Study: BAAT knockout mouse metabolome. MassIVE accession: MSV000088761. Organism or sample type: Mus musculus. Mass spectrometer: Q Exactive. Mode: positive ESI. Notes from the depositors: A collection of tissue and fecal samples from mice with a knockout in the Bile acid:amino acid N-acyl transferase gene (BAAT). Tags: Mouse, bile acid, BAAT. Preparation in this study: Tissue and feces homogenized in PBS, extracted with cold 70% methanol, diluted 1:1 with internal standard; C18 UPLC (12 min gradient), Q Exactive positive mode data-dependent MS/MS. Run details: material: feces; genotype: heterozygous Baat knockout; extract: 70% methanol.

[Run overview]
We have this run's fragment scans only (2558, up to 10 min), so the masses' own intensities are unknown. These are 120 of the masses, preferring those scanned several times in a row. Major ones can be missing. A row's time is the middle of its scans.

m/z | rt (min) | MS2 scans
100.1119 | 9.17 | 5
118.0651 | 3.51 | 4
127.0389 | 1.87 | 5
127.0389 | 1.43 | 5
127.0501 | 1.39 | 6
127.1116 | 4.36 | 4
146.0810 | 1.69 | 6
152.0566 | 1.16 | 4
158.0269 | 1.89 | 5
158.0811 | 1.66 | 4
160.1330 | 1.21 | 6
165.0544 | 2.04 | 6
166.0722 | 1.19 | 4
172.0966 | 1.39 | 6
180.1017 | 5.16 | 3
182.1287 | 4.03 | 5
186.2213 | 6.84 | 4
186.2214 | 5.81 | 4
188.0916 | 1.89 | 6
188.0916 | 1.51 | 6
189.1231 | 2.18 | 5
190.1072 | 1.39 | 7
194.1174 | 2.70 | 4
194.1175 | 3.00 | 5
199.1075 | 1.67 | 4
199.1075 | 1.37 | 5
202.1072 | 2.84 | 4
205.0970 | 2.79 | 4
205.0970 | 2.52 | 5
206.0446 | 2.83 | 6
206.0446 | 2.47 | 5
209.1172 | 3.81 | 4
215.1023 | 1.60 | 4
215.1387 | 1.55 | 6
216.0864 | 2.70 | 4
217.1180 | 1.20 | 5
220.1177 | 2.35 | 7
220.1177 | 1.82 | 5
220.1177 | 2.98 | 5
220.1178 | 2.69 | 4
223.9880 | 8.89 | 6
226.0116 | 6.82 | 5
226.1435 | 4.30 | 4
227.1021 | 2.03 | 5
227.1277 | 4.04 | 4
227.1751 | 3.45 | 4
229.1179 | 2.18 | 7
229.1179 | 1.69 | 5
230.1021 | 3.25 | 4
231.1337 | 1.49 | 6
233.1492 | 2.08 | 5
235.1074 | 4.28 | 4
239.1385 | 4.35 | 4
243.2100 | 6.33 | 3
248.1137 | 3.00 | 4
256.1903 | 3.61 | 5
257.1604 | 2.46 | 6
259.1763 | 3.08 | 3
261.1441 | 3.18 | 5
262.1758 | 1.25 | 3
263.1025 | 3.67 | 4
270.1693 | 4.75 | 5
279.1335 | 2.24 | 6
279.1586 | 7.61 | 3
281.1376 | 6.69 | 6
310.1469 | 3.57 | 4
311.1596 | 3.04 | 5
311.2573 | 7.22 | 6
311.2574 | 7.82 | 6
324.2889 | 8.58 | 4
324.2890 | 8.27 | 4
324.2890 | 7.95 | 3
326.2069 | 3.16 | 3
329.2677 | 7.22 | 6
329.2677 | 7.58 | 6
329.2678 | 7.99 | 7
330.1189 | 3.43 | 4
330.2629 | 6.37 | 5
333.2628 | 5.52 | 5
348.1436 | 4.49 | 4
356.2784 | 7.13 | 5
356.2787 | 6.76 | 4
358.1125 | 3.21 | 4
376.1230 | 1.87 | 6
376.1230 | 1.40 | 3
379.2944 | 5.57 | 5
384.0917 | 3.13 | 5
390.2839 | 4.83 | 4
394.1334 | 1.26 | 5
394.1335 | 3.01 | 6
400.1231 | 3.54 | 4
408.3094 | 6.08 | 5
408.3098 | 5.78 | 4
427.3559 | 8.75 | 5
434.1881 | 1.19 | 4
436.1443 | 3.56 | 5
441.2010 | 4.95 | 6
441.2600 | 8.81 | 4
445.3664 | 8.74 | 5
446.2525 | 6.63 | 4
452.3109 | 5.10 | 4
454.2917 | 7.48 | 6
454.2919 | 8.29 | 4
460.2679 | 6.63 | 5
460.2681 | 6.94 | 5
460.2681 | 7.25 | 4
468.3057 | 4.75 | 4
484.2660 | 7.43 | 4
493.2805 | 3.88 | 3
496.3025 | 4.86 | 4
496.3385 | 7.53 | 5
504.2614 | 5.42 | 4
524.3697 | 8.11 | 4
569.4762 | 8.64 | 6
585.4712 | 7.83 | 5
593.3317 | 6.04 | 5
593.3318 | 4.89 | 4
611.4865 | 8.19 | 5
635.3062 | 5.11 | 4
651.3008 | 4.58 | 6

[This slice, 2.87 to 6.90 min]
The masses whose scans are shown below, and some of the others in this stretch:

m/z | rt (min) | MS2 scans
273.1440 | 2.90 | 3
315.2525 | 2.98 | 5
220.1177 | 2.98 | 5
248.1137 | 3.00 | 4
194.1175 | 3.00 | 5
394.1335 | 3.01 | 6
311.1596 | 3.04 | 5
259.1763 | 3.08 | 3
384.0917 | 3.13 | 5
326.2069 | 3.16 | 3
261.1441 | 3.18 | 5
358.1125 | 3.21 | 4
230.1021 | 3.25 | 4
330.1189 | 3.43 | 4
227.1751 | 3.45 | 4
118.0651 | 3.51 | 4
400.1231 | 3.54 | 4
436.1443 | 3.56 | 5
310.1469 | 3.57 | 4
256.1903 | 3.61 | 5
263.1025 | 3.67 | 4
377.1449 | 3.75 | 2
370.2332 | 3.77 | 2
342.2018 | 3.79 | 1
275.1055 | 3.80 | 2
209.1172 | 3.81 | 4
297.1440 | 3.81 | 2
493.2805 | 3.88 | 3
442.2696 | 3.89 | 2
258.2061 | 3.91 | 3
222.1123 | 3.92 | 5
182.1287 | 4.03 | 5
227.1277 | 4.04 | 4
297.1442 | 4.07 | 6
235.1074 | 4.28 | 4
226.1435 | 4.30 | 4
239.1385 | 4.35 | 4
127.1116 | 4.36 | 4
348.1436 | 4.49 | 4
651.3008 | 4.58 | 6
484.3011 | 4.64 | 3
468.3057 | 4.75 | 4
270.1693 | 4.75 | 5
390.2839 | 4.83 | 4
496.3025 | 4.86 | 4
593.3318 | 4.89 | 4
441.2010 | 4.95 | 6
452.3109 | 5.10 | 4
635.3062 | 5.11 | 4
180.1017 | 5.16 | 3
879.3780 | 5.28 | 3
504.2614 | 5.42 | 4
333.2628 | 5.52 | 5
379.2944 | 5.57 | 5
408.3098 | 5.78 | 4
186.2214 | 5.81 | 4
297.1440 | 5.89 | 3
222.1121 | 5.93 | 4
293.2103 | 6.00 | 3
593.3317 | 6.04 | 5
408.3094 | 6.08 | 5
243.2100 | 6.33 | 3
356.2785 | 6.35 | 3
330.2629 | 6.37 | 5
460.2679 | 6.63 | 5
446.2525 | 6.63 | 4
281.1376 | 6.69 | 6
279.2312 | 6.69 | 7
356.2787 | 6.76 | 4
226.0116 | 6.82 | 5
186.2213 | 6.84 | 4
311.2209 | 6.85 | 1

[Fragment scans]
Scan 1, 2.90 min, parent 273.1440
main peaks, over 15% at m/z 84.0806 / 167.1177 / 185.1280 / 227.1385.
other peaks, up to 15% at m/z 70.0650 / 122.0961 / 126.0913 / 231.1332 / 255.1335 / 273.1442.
Composition C12H21N2O5+; not identified further. Likely class: Carboxylic acids and derivatives.
Fragment ions:
70.0650 = C4H8N+
84.0806 = C5H10N+
122.0961 = C8H12N+
126.0913 = C7H12NO+
167.1177 = C9H15N2O+
185.1280 = C9H17N2O2+ (loss of C3H4O3)
227.1385 = C11H19N2O3+ (loss of CH2O2)
231.1332 = C10H19N2O4+ (loss of C2H2O)
255.1335 = C12H19N2O4+ (loss of H2O)
273.1442 = C12H21N2O5+ (precursor)

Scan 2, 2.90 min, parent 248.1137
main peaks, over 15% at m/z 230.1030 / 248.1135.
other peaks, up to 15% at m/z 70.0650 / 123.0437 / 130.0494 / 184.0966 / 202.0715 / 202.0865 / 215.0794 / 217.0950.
Tentative composition C11H14N5O2+.
Ranked candidates for C11H13N5O2 [M+H]+:
CC(CO)c1cn2c3nc[nH]c3c(=O)n(C)c2n1 (in silico): 0.18
not listed: 0.82
Fragment ions:
70.0650 = C4H8N+
123.0437 = C7H7O2+
202.0715 = C9H8N5O+ (loss of C2H6O)
215.0794 = C10H9N5O+•
217.0950 = C10H11N5O+•
230.1030 = C11H12N5O+ (loss of H2O)
248.1135 = C11H14N5O2+ (precursor)

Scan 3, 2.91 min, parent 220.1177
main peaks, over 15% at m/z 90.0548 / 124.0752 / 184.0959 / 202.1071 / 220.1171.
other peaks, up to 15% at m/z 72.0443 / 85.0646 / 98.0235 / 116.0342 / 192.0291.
[M+H]+ of pantothenic acid (C9H17NO5); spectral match. CC(C)(CO)C(O)C(=O)NCCC(=O)O.
Fragment ions:
72.0443 = C3H6NO+
85.0646 = C5H9O+
90.0548 = C3H8NO2+
98.0235 = C4H4NO2+
116.0342 = C4H6NO3+ from *C(=O)NCCC(=O)O
124.0752 = C7H10NO+
184.0959 = C9H14NO3+ (loss of 2 H2O)
202.1071 = C9H16NO4+ (loss of H2O)
220.1171 = C9H18NO5+ (precursor)

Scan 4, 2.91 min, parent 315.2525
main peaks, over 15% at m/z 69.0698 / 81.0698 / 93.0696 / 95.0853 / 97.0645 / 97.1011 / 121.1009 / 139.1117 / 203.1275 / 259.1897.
C18H34O4, seen as [M+H]+. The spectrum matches Dibutyl sebacate, C(CCCCCCCC(=O)OCCCC)C(=O)OCCCC (MSI level 2).
Fragment ions:
69.0698 = C5H9+
81.0698 = C6H9+
93.0696 = C7H9+
95.0853 = C7H11+
97.0645 = C6H9O+
97.1011 = C7H13+
121.1009 = C9H13+
139.1117 = C9H15O+
203.1275 = C10H19O4+
259.1897 = C14H27O4+ from *OC(=O)CCCCCCCCC(=O)OCCCC

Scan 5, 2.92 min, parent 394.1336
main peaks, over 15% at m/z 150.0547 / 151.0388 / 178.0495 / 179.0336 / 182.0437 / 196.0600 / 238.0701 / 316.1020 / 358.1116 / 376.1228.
Composition C15H24NO11+; not identified further.
Fragment ions:
150.0547 = C8H8NO2+
151.0388 = C8H7O3+
178.0495 = C9H8NO3+
179.0336 = C9H7O4+
182.0437 = C8H8NO4+
196.0600 = C9H10NO4+
316.1020 = C13H18NO8+ (loss of C2H6O3)
358.1116 = C15H20NO9+ (loss of 2 H2O)
376.1228 = C15H22NO10+ (loss of H2O)

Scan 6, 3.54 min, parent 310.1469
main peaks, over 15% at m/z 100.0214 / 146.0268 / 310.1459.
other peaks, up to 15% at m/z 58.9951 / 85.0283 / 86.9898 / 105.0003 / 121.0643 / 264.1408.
C16H24NO3S+ fits the precursor's mass; [M+H]+ of C16H23NO3S. Structure not assigned.
Fragment ions:
58.9951 = C2H3S+
85.0283 = C4H5O2+
86.9898 = C3H3OS+
100.0214 = C4H6NS+
105.0003 = C3H5O2S+
121.0643 = C8H9O+
146.0268 = C5H8NO2S+
310.1459 = C16H24NO3S+ (precursor)

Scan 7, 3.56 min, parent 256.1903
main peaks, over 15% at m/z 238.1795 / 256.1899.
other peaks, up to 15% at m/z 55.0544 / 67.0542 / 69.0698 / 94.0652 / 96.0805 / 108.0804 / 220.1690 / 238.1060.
Composition C14H26NO3+; not identified further.
Fragment ions:
55.0544 = C4H7+
67.0542 = C5H7+
69.0698 = C5H9+
94.0652 = C6H8N+
96.0805 = C6H10N+
108.0804 = C7H10N+
220.1690 = C14H22NO+ (loss of 2 H2O)
238.1795 = C14H24NO2+ (loss of H2O)
256.1899 = C14H26NO3+ (precursor)

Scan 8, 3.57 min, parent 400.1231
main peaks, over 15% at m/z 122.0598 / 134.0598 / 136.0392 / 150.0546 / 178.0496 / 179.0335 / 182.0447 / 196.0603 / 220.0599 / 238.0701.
Composition C17H22NO10+; not identified further.
Fragment ions:
122.0598 = C7H8NO+
134.0598 = C8H8NO+
136.0392 = C7H6NO2+
150.0546 = C8H8NO2+
178.0496 = C9H8NO3+
179.0335 = C9H7O4+
182.0447 = C8H8NO4+
196.0603 = C9H10NO4+
220.0599 = C11H10NO4+
238.0701 = C11H12NO5+

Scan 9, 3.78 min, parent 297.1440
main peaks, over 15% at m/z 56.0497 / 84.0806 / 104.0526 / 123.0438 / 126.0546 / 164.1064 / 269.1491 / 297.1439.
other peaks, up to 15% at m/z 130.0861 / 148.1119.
Tentative composition C14H21N2O5+.
Fragment ions:
56.0497 = C3H6N+
84.0806 = C5H10N+
123.0438 = C7H7O2+
126.0546 = C6H8NO2+
130.0861 = C6H12NO2+
148.1119 = C10H14N+
164.1064 = C10H14NO+
269.1491 = C13H21N2O4+ (loss of CO)
297.1439 = C14H21N2O5+ (precursor)

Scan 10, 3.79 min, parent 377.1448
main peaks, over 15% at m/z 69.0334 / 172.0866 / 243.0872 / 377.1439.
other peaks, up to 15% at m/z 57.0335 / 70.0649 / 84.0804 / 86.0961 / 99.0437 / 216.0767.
Tentative: Riboflavin (C17H20N4O6, [M+H]+), Cc1cc2nc3c(=O)[nH]c(=O)nc-3n(CC(O)C(O)C(O)CO)c2cc1C, or a close isomer. (Organoheterocyclic compounds / Pteridines and derivatives).
Fragment ions:
57.0335 = C3H5O+
69.0334 = C4H5O+
99.0437 = C5H7O2+
172.0866 = C10H10N3+
216.0767 = C11H10N3O2+
243.0872 = C12H11N4O2+
377.1439 = C17H21N4O6+ (precursor)

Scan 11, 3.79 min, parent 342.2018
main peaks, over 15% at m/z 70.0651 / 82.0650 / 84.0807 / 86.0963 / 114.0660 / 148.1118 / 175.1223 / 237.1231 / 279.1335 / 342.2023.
Composition C16H28N3O5+; not identified further. Another ion of the same compound would help confirm this.
Fragment ions:
70.0651 = C4H8N+
82.0650 = C5H8N+
84.0807 = C5H10N+
86.0963 = C5H12N+
114.0660 = C4H8N3O+
148.1118 = C10H14N+
175.1223 = C11H15N2+
237.1231 = C12H17N2O3+
279.1335 = C14H19N2O4+
342.2023 = C16H28N3O5+ (precursor)

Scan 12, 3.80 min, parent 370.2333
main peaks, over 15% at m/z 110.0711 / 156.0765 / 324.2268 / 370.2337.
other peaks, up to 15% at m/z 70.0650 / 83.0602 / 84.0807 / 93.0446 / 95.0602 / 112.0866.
Tentative composition C18H32N3O5+. Likely class: Carboxylic acids and derivatives.
Fragment ions:
70.0650 = C4H8N+
83.0602 = C4H7N2+
84.0807 = C5H10N+
93.0446 = C5H5N2+
95.0602 = C5H7N2+
110.0711 = C5H8N3+
112.0866 = C5H10N3+
156.0765 = C6H10N3O2+
324.2268 = C17H30N3O3+ (loss of CH2O2)
370.2337 = C18H32N3O5+ (precursor)

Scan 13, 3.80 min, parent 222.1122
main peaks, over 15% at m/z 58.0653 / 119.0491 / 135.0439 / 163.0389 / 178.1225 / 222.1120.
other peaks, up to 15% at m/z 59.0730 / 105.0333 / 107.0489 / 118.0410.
Composition C12H16NO3+; not identified further.
Fragment ions:
58.0653 = C3H8N+
105.0333 = C7H5O+
107.0489 = C7H7O+
118.0410 = C8H6O+•
119.0491 = C8H7O+
135.0439 = C8H7O2+ (loss of C4H9NO)
163.0389 = C9H7O3+ (loss of C3H9N)
178.1225 = C11H16NO+ (loss of CO2)
222.1120 = C12H16NO3+ (precursor)

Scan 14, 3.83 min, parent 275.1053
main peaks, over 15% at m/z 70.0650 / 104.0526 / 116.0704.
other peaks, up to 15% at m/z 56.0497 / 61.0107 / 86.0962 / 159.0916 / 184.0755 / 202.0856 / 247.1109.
Ion C11H19N2O4S+, likely [M+H]+ of C11H18N2O4S; structure open. Likely class: Carboxylic acids and derivatives.
Ranked candidates for C11H18N2O4S [M+H]+:
CSCCC(NC=O)C(=O)N1CCCC1C(=O)O (in silico): 0.23
not listed: 0.77
Fragment ions:
56.0497 = C3H6N+
61.0107 = C2H5S+
70.0650 = C4H8N+
86.0962 = C5H12N+
104.0526 = C4H10NS+
116.0704 = C5H10NO2+

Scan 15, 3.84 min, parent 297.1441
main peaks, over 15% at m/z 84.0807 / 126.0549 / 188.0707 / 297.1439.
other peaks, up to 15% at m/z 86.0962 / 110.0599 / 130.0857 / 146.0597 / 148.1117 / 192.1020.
Ion C14H21N2O5+, likely [M+H]+ of C14H20N2O5; structure open.
Ranked candidates for C14H20N2O5 [M+H]+:
CC(=O)NC(CCCCn1cc(O)c(=O)cc1C)C(=O)O (in silico): 0.10
CC(=O)NC(CCCCn1ccc(=O)c(O)c1C)C(=O)O (in silico): 0.07
not listed: 0.83
Fragment ions:
84.0807 = C5H10N+
86.0962 = C5H12N+
110.0599 = C6H8NO+
126.0549 = C6H8NO2+
130.0857 = C6H12NO2+
146.0597 = C9H8NO+
148.1117 = C10H14N+
188.0707 = C11H10NO2+
192.1020 = C11H14NO2+
297.1439 = C14H21N2O5+ (precursor)

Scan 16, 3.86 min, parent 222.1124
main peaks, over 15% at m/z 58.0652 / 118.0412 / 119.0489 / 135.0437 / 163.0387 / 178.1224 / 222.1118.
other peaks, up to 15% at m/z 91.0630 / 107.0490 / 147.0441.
Composition C12H16NO3+; not identified further.
Fragment ions:
58.0652 = C3H8N+
107.0490 = C7H7O+
118.0412 = C8H6O+•
119.0489 = C8H7O+
135.0437 = C8H7O2+ (loss of C4H9NO)
147.0441 = C9H7O2+ (loss of C3H9NO)
163.0387 = C9H7O3+ (loss of C3H9N)
178.1224 = C11H16NO+ (loss of CO2)
222.1118 = C12H16NO3+ (precursor)

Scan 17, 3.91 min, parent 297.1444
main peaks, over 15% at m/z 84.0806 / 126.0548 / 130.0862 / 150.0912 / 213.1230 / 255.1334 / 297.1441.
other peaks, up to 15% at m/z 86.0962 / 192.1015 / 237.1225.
Ion C14H21N2O5+, likely [M+H]+ of C14H20N2O5; structure open. Likely class: Carboxylic acids and derivatives.
Ranked candidates:
CC(=O)NC(CCCCn1cc(O)c(=O)cc1C)C(=O)O as [M+H]+ (in silico): 0.15
CC(=O)NC(CCCCN1C(C)=C(O)C(=O)C1(C)O)C(=O)O as [M+H-H2O]+: 0.03
not listed: 0.82
Fragment ions:
84.0806 = C5H10N+
86.0962 = C5H12N+
126.0548 = C6H8NO2+
130.0862 = C6H12NO2+
150.0912 = C9H12NO+
192.1015 = C11H14NO2+
213.1230 = C10H17N2O3+ (loss of C4H4O2)
237.1225 = C12H17N2O3+ (loss of C2H4O2)
255.1334 = C12H19N2O4+ (loss of C2H2O)
297.1441 = C14H21N2O5+ (precursor)

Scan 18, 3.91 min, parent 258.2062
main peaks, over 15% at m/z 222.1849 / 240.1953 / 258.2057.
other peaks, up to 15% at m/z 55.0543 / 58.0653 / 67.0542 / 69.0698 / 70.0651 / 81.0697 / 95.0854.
Ion C14H28NO3+, likely [M+H]+ of C14H27NO3; structure open.
Ranked candidates for C14H27NO3 [M+H]+:
CC1NC(CCCCCCCC(=O)O)CCC1O: 0.46
not listed: 0.54
Fragment ions:
55.0543 = C4H7+
58.0653 = C3H8N+
67.0542 = C5H7+
69.0698 = C5H9+
70.0651 = C4H8N+
81.0697 = C6H9+
95.0854 = C7H11+
222.1849 = C14H24NO+ (loss of 2 H2O)
240.1953 = C14H26NO2+ (loss of H2O)
258.2057 = C14H28NO3+ (precursor)

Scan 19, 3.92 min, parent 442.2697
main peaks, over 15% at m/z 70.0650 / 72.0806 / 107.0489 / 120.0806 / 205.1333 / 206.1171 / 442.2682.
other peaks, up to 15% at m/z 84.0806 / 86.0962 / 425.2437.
Ion C25H36N3O4+, likely [M+H]+ of C25H35N3O4; structure open. Likely class: Phenols.
Ranked candidates for C25H35N3O4 [M+H]+:
NCCCCN(CCCNC(=O)CCc1ccc(O)cc1)C(=O)CCc1ccc(O)cc1 (in silico): 0.17
O=C(CCc1ccc(O)cc1)NCCCCNCCCNC(=O)CCc1ccc(O)cc1 (in silico): 0.03
not listed: 0.80
Fragment ions:
70.0650 = C4H8N+
72.0806 = C4H10N+
84.0806 = C5H10N+
86.0962 = C5H12N+
107.0489 = C7H7O+
120.0806 = C8H10N+
205.1333 = C12H17N2O+
206.1171 = C12H16NO2+
425.2437 = C25H33N2O4+ (loss of NH3)
442.2682 = C25H36N3O4+ (precursor)

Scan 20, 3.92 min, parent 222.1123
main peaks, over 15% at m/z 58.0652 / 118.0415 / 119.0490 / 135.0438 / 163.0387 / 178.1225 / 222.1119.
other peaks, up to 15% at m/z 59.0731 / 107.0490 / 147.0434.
Composition C12H16NO3+; not identified further.
Fragment ions:
58.0652 = C3H8N+
107.0490 = C7H7O+
118.0415 = C8H6O+•
119.0490 = C8H7O+
135.0438 = C8H7O2+ (loss of C4H9NO)
147.0434 = C9H7O2+ (loss of C3H9NO)
163.0387 = C9H7O3+ (loss of C3H9N)
178.1225 = C11H16NO+ (loss of CO2)
222.1119 = C12H16NO3+ (precursor)

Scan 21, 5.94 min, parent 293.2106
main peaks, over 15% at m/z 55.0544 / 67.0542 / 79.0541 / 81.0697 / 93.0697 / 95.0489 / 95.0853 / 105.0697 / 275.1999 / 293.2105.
Composition C18H29O3+; not identified further.
Fragment ions:
55.0544 = C4H7+
67.0542 = C5H7+
79.0541 = C6H7+
81.0697 = C6H9+
93.0697 = C7H9+
95.0489 = C6H7O+
95.0853 = C7H11+
105.0697 = C8H9+
275.1999 = C18H27O2+ (loss of H2O)
293.2105 = C18H29O3+ (precursor)

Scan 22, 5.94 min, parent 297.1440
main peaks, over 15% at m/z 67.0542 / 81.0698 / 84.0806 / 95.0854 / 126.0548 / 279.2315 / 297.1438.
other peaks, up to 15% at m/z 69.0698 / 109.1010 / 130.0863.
Tentative composition C14H21N2O5+.
Ranked candidates for C14H20N2O5 [M+H]+:
CC(=O)NC(CCCCn1ccc(=O)c(O)c1C)C(=O)O (in silico): 0.09
CC(=O)NC(CCCCn1cc(O)c(=O)cc1C)C(=O)O (in silico): 0.04
not listed: 0.87
Fragment ions:
67.0542 = C5H7+
69.0698 = C5H9+
81.0698 = C6H9+
84.0806 = C5H10N+
95.0854 = C7H11+
109.1010 = C8H13+
126.0548 = C6H8NO2+
130.0863 = C6H12NO2+
297.1438 = C14H21N2O5+ (precursor)

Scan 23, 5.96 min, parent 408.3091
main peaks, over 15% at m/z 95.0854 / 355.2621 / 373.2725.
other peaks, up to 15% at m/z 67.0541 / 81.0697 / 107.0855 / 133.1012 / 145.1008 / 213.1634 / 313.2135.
Composition C24H42NO4+; not identified further. Likely class: Steroids and steroid derivatives.
Ranked candidates for C24H38O4 [M+NH4]+:
Apocholic acid, CC(CCC(=O)O)C1CCC2=C3CCC4CC(O)CCC4(C)C3CC(O)C21C: 0.37
7alpha-hydroxy-3-oxo-5beta-cholan-24-oate, CC(CCC(=O)O)C1CCC2C3C(O)CC4CC(=O)CCC4(C)C3CCC12C: 0.07
not listed: 0.56
Fragment ions:
67.0541 = C5H7+
81.0697 = C6H9+
95.0854 = C7H11+
107.0855 = C8H11+
133.1012 = C10H13+
145.1008 = C11H13+
213.1634 = C16H21+
355.2621 = C24H35O2+ (loss of 2 H2O + NH3)
373.2725 = C24H37O3+ (loss of H2O + NH3)

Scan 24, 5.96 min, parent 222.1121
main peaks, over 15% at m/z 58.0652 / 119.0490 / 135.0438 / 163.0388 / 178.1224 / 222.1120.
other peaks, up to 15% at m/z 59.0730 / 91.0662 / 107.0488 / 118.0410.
Composition C12H16NO3+; not identified further.
Fragment ions:
58.0652 = C3H8N+
107.0488 = C7H7O+
118.0410 = C8H6O+•
119.0490 = C8H7O+
135.0438 = C8H7O2+ (loss of C4H9NO)
163.0388 = C9H7O3+ (loss of C3H9N)
178.1224 = C11H16NO+ (loss of CO2)
222.1120 = C12H16NO3+ (precursor)

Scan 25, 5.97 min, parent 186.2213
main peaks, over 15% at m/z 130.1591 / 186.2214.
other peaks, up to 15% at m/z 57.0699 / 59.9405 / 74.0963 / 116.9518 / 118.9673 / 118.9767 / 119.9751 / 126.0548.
Composition C12H28N+; not identified further. Likely class: Organonitrogen compounds.
Fragment ions:
57.0699 = C4H9+
74.0963 = C4H12N+
130.1591 = C8H20N+ (loss of C4H8)
186.2214 = C12H28N+ (precursor)

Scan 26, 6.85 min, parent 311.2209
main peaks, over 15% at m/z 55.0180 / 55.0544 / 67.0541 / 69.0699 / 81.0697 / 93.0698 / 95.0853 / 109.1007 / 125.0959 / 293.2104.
Level 3: related to FA 18:4;O, with +H2O (+18.0106 Da). That gives C18H31O4+. The formula is firmer than the structure.
Fragment ions:
55.0180 = C3H3O+
55.0544 = C4H7+
67.0541 = C5H7+
69.0699 = C5H9+
81.0697 = C6H9+
93.0698 = C7H9+
95.0853 = C7H11+
109.1007 = C8H13+
125.0959 = C8H13O+
293.2104 = C18H29O3+ (loss of H2O)

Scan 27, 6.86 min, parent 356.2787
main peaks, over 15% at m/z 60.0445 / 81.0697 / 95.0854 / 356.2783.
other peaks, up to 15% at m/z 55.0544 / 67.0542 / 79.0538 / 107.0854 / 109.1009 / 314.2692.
Composition C20H38NO4+; not identified further.
Fragment ions:
55.0544 = C4H7+
60.0445 = C2H6NO+
67.0542 = C5H7+
79.0538 = C6H7+
81.0697 = C6H9+
95.0854 = C7H11+
107.0854 = C8H11+
109.1009 = C8H13+
314.2692 = C18H36NO3+ (loss of C2H2O)
356.2783 = C20H38NO4+ (precursor)

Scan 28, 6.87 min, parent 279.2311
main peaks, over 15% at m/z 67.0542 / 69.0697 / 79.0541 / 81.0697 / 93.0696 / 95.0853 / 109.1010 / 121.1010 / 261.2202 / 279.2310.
Composition C18H31O2+; not identified further. Likely class: Fatty Acyls.
Fragment ions:
67.0542 = C5H7+
69.0697 = C5H9+
79.0541 = C6H7+
81.0697 = C6H9+
93.0696 = C7H9+
95.0853 = C7H11+
109.1010 = C8H13+
121.1010 = C9H13+
261.2202 = C18H29O+ (loss of H2O)
279.2310 = C18H31O2+ (precursor)

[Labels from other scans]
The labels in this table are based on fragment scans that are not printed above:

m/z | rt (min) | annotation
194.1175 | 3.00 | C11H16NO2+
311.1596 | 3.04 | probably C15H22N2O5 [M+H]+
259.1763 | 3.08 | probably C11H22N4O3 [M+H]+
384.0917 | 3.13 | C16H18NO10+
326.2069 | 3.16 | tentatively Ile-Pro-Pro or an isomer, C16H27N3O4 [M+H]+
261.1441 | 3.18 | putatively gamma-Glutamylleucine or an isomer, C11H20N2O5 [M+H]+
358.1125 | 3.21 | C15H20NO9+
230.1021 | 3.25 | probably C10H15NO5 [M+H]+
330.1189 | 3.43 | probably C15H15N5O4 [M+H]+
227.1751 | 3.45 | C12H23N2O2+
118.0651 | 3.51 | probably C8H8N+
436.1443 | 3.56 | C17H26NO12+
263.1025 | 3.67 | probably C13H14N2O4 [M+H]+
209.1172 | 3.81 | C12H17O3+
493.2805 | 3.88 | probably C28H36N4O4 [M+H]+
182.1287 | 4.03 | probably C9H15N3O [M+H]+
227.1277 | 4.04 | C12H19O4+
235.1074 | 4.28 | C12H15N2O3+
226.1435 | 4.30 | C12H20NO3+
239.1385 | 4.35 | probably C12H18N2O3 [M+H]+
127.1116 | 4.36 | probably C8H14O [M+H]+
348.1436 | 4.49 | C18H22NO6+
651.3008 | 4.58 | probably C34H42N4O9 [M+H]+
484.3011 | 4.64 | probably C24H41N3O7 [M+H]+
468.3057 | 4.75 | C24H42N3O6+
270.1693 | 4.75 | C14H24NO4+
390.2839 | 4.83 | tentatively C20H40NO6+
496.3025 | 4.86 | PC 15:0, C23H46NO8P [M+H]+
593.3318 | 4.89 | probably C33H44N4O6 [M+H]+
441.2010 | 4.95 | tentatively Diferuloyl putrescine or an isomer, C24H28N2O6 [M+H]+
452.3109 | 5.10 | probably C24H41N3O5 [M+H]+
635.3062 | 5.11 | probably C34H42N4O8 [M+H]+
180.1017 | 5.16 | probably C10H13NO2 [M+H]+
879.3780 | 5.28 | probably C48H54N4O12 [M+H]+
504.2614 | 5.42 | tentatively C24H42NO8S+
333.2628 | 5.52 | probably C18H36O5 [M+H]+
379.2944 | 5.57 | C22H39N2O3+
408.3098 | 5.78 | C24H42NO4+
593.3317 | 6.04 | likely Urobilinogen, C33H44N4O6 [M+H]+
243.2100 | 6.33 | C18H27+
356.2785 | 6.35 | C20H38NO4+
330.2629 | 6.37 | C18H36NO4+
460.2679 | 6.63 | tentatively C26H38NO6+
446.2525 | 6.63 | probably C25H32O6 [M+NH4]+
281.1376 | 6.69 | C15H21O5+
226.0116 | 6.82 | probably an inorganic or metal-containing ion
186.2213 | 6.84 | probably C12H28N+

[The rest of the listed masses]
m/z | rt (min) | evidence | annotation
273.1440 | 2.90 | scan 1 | C12H21N2O5+
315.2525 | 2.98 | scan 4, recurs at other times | putatively Dibutyl sebacate, C18H34O4 [M+H]+, usually a lab contaminant (perhaps background, or a peak's tail)
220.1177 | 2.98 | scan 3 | putatively pantothenic acid, C9H17NO5 [M+H]+
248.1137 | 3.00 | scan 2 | tentatively C11H14N5O2+
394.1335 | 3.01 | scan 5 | C15H24NO11+
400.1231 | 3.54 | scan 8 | C17H22NO10+
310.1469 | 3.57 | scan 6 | probably C16H23NO3S [M+H]+
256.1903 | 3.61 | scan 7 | C14H26NO3+
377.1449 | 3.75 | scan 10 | tentatively Riboflavin or an isomer, C17H20N4O6 [M+H]+
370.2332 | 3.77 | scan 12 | tentatively C18H32N3O5+
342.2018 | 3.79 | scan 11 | probably C16H28N3O5+
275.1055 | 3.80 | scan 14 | probably C11H18N2O4S [M+H]+
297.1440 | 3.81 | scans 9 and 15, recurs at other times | probably C14H20N2O5 [M+H]+ (perhaps background, or a peak's tail)
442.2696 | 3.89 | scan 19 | probably C25H35N3O4 [M+H]+
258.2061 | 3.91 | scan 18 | probably C14H27NO3 [M+H]+
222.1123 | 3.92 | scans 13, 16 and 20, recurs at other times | C12H16NO3+ (perhaps background, or a peak's tail)
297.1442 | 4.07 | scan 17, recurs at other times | probably C14H20N2O5 [M+H]+ (perhaps background, or a peak's tail)
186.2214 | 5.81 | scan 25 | C12H28N+
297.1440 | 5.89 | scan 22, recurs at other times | tentatively C14H21N2O5+ (perhaps background, or a peak's tail)
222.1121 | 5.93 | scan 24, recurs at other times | C12H16NO3+ (perhaps background, or a peak's tail)
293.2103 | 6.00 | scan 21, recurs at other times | C18H29O3+ (perhaps background, or a peak's tail)
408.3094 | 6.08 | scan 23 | C24H42NO4+
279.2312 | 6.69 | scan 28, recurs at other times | C18H31O2+ (perhaps background, or a peak's tail)
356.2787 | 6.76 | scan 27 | C20H38NO4+
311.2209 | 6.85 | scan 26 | C18H31O4+